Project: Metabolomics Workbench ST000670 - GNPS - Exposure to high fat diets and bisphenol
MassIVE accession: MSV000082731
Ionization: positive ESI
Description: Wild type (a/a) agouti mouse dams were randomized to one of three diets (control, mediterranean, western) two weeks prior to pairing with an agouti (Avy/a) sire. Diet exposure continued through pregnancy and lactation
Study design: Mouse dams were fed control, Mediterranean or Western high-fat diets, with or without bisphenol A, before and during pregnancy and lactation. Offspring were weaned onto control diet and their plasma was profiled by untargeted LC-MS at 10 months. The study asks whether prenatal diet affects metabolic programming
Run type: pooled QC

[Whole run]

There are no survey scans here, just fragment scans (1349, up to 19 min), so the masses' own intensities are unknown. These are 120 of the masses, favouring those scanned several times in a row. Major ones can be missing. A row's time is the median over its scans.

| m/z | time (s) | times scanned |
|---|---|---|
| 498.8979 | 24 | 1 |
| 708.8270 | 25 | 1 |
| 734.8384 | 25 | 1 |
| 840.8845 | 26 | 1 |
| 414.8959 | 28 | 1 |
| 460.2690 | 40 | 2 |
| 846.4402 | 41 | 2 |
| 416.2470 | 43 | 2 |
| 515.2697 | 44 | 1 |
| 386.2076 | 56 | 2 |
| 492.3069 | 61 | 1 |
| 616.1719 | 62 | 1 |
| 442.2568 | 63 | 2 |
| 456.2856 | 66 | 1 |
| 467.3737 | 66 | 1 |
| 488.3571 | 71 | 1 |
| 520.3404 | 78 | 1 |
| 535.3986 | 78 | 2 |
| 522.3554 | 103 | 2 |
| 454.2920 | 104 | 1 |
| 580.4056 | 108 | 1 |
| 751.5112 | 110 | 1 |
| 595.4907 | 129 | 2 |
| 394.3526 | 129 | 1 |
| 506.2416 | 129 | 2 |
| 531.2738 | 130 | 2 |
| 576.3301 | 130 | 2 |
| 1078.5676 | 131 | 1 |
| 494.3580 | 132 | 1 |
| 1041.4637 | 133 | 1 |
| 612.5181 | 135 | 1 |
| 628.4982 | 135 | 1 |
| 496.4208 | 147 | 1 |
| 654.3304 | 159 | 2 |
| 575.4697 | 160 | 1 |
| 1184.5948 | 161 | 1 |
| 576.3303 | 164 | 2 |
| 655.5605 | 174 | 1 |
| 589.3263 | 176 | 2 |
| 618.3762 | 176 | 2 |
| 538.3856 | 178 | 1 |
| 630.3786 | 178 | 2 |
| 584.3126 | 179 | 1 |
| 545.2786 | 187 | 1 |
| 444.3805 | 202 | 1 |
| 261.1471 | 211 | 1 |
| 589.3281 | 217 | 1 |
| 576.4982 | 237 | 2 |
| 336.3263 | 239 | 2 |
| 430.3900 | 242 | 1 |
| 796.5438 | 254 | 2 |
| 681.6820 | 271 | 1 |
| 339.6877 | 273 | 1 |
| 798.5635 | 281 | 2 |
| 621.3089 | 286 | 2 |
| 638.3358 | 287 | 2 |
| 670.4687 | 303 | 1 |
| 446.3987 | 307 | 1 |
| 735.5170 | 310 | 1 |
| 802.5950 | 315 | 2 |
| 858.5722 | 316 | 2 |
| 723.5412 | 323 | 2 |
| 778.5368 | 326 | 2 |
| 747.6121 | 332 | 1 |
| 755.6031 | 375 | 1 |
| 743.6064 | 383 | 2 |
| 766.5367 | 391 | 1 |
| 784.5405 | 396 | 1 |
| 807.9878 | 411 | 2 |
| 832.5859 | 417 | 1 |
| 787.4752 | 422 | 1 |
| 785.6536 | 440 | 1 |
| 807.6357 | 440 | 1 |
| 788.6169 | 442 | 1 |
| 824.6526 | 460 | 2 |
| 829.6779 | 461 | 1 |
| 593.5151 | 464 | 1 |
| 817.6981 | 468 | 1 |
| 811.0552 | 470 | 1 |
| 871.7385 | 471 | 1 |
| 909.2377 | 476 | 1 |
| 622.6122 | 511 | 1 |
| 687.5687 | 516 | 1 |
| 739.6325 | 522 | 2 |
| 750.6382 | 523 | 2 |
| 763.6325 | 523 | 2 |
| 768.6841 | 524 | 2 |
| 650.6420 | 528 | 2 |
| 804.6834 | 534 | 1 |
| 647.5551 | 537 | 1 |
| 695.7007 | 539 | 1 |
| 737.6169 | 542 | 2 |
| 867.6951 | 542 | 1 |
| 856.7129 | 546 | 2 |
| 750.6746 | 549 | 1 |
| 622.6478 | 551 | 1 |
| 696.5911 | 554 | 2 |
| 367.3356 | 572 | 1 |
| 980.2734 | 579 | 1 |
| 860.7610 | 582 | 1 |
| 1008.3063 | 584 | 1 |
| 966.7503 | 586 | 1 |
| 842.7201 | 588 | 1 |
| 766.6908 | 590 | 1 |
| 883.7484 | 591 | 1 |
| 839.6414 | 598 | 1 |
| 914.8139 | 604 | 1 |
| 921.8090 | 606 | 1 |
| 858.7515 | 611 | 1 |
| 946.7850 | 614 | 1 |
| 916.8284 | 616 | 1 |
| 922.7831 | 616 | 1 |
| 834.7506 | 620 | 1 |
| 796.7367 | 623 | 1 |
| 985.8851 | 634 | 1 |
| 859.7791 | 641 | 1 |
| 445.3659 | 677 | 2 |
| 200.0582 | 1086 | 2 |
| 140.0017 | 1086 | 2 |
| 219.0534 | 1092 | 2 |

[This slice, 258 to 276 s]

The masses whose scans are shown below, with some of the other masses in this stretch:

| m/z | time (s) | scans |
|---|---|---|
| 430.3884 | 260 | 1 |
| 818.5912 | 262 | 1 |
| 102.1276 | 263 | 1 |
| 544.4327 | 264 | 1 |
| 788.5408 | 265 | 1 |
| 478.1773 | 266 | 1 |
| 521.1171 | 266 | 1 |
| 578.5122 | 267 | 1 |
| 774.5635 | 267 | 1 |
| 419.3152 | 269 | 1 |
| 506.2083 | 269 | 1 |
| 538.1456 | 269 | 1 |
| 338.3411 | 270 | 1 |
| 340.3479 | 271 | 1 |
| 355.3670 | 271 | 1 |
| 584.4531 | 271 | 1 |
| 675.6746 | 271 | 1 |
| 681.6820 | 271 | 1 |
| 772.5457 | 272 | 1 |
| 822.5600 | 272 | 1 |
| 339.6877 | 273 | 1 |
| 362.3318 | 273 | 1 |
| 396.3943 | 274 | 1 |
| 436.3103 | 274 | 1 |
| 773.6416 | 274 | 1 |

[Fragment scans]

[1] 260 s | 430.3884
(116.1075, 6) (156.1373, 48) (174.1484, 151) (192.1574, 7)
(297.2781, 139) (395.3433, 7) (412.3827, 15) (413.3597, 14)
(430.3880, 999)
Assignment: Likely formula C25H51NO4 ([M+H]+, ion C25H52NO4+).
Structure candidates for C25H51NO4 [M+H]+, most likely first:
  CCCCCCCCCCCCCCCC(=O)OC(C)CN(CC(C)O)CC(C)O (in silico) 17%
  not listed 83%
Peaks:
  116.1075 C6H14NO+
  156.1373 C9H18NO+
  174.1484 C9H20NO2+
  297.2781 C19H37O2+
  430.3880 precursor

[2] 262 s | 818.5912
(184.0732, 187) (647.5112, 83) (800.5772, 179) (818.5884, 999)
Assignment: Likely formula C44H84NO10P ([M+H]+, ion C44H85NO10P+). Class: Glycerophospholipids.
Peaks:
  184.0732 C5H15NO4P+
  800.5772 C44H83NO9P+
  818.5884 precursor

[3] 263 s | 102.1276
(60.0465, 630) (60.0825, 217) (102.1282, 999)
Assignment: Tentative composition C6H16N+.

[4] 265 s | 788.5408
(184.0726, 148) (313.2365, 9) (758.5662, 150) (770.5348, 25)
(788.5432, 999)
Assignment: Likely formula C42H78NO10P ([M+H]+, ion C42H79NO10P+). Class: Glycerophospholipids.
Peaks:
  184.0726 C5H15NO4P+
  313.2365 C18H33O4+
  770.5348 C42H77NO9P+
  788.5432 precursor

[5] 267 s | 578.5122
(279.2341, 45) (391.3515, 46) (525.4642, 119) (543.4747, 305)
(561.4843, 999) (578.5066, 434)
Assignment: Likely formula C36H64O4 ([M+NH4]+, ion C36H68NO4+).
Peaks:
  279.2341 C18H31O2+
  525.4642 C36H61O2+
  543.4747 C36H63O3+
  561.4843 C36H65O4+

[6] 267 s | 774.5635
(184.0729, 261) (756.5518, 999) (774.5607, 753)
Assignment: Probably PC 34:2;O, C42H80NO9P, as [M+H]+.
Peaks:
  184.0729 C5H15NO4P+
  756.5518 C42H79NO8P+
  774.5607 precursor

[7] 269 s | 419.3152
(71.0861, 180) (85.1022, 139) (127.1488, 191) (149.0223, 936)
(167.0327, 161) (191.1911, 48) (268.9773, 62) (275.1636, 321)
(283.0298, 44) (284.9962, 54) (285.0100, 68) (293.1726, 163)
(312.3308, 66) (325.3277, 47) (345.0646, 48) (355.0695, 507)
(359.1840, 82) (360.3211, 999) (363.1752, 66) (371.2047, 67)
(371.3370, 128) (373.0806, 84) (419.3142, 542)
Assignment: Tentative composition C26H43O4+. The call may need more than this one scan.

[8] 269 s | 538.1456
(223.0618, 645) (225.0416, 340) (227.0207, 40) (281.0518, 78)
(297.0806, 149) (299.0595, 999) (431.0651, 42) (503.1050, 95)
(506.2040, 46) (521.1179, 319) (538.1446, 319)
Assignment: Likely siloxane background ion.

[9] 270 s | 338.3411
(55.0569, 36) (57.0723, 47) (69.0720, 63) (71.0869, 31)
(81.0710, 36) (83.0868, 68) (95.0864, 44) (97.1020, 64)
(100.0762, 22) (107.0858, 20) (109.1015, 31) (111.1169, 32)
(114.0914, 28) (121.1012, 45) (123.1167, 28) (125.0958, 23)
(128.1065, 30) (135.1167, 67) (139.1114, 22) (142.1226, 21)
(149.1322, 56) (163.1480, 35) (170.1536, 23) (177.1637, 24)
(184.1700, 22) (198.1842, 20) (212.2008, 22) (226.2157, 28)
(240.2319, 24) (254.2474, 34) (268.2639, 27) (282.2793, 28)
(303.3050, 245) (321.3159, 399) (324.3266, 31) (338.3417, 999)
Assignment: [M+H]+ of FA 22:1 amide, C22H43NO; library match, given at the level the spectrum supports. Double-bond position and branching are not determined.
Peaks:
  81.0710 C6H9+
  83.0868 C6H11+
  95.0864 C7H11+
  97.1020 C7H13+
  100.0762 C5H10NO+
  107.0858 C8H11+
  109.1015 C8H13+
  111.1169 C8H15+
  114.0914 C6H12NO+
  121.1012 C9H13+
  123.1167 C9H15+
  125.0958 C8H13O+
  128.1065 C7H14NO+
  135.1167 C10H15+
  139.1114 C9H15O+
  142.1226 C8H16NO+
  149.1322 C11H17+
  163.1480 C12H19+
  170.1536 C10H20NO+
  177.1637 C13H21+
  184.1700 C11H22NO+
  198.1842 C12H24NO+
  212.2008 C13H26NO+
  226.2157 C14H28NO+
  240.2319 C15H30NO+
  254.2474 C16H32NO+
  303.3050 C22H39+
  321.3159 C22H41O+
  338.3417 precursor

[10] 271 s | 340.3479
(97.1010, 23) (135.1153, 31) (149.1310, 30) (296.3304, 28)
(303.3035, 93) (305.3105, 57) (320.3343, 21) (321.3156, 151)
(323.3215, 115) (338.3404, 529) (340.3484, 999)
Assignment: Neutral losses: NH3 to 323.3215, H2O + NH3 to 305.3105.

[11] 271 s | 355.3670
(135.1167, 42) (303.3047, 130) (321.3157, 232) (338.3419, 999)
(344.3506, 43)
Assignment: Elutes with scan 9, and together they fit one molecule, C22H43NO, as [M+H]+ there and [M+NH4]+ here. That would make the ion C22H47N2O+.
Peaks:
  135.1167 C10H15+
  338.3419 C22H44NO+

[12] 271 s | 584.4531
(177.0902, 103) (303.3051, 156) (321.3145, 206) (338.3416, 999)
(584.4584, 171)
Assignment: Candidate ion formulas, none certain: C33H62NO7+ 0.35.

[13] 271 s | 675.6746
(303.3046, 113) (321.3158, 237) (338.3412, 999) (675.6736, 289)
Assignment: Comes out with scan 9, and the two masses fit one molecule, C22H43NO, as [M+H]+ there and [2M+H]+ here. So this ion is probably C44H87N2O2+.
Peaks:
  303.3046 C22H39+
  321.3158 C22H41O+
  338.3412 C22H44NO+
  675.6736 precursor

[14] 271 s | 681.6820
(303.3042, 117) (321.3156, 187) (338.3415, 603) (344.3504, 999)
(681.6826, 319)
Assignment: Candidate ion formulas, none certain: C43H89N2O3+ 0.51. If right, neutral C43H88N2O3, [M+H]+. Assuming C43H89N2O3+: fragments: 344.3504 C21H46NO2+, 338.3415 C22H44NO+, 321.3156 C22H41O+, 303.3042 C22H39+.

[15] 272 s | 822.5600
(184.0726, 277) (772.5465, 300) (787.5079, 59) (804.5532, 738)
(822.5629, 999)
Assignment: Probably PC 38:6;O, C46H80NO9P, as [M+H]+.
Peaks:
  184.0726 C5H15NO4P+
  772.5465 C42H79NO9P+
  804.5532 C46H79NO8P+
  822.5629 precursor

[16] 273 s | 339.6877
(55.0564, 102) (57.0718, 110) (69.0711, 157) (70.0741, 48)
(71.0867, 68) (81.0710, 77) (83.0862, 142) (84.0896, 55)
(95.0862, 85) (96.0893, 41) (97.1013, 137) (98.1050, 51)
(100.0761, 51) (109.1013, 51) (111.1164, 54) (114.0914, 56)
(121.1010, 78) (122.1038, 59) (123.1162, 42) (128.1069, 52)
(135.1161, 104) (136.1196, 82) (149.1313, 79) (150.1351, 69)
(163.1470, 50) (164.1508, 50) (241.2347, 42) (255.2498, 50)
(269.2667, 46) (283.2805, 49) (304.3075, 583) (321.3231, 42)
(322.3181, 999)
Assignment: Low-mass fragments fit 121.1010 C9H13+, 111.1164 C8H15+, 109.1013 C8H13+, 97.1013 C7H13+, 95.0862 C7H11+, 83.0862 C6H11+, 81.0710 C6H9+, 71.0867 C5H11+, 69.0711 C5H9+.

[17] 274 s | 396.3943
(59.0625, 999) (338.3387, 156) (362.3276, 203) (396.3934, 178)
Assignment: Tentative composition C24H50N3O+. This ion alone may not settle the call. Some main peaks are unassigned, so the spectrum may be mixed.

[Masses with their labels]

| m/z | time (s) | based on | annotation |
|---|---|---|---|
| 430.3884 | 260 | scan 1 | probably C25H51NO4 [M+H]+ |
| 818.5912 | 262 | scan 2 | probably C44H84NO10P [M+H]+ |
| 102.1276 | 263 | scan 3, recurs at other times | tentatively C6H16N+ (perhaps background, or a peak's tail) |
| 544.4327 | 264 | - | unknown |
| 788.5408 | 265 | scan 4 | probably C42H78NO10P [M+H]+ |
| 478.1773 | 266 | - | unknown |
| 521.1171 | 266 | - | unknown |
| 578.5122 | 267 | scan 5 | probably C36H64O4 [M+NH4]+ |
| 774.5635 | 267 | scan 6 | likely PC 34:2;O, C42H80NO9P [M+H]+ |
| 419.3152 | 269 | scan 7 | tentatively C26H43O4+ |
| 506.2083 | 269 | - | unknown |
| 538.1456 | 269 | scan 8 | probably a siloxane background ion |
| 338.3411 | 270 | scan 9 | putatively FA 22:1 amide, C22H43NO [M+H]+, usually a lab contaminant |
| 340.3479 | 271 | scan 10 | unknown |
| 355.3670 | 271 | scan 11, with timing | probably [M+NH4]+ of the molecule that gives 338.3411 (putatively FA 22:1 amide), usually a lab contaminant |
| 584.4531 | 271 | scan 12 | unknown |
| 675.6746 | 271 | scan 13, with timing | probably [2M+H]+ of the molecule that gives 338.3411 (putatively FA 22:1 amide), usually a lab contaminant |
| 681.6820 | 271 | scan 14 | unknown |
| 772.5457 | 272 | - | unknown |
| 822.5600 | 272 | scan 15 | likely PC 38:6;O, C46H80NO9P [M+H]+ |
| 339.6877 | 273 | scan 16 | unknown |
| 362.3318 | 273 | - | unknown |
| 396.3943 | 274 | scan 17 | tentatively C24H50N3O+ (the spectrum may be mixed) |
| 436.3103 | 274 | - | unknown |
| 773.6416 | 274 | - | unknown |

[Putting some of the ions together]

- At 270 s, 3 masses probably come from one molecule, putatively FA 22:1 amide (C22H43NO), usually a lab contaminant: 338.3411 [M+H]+, 355.3670 [M+NH4]+ and 675.6746 [2M+H]+.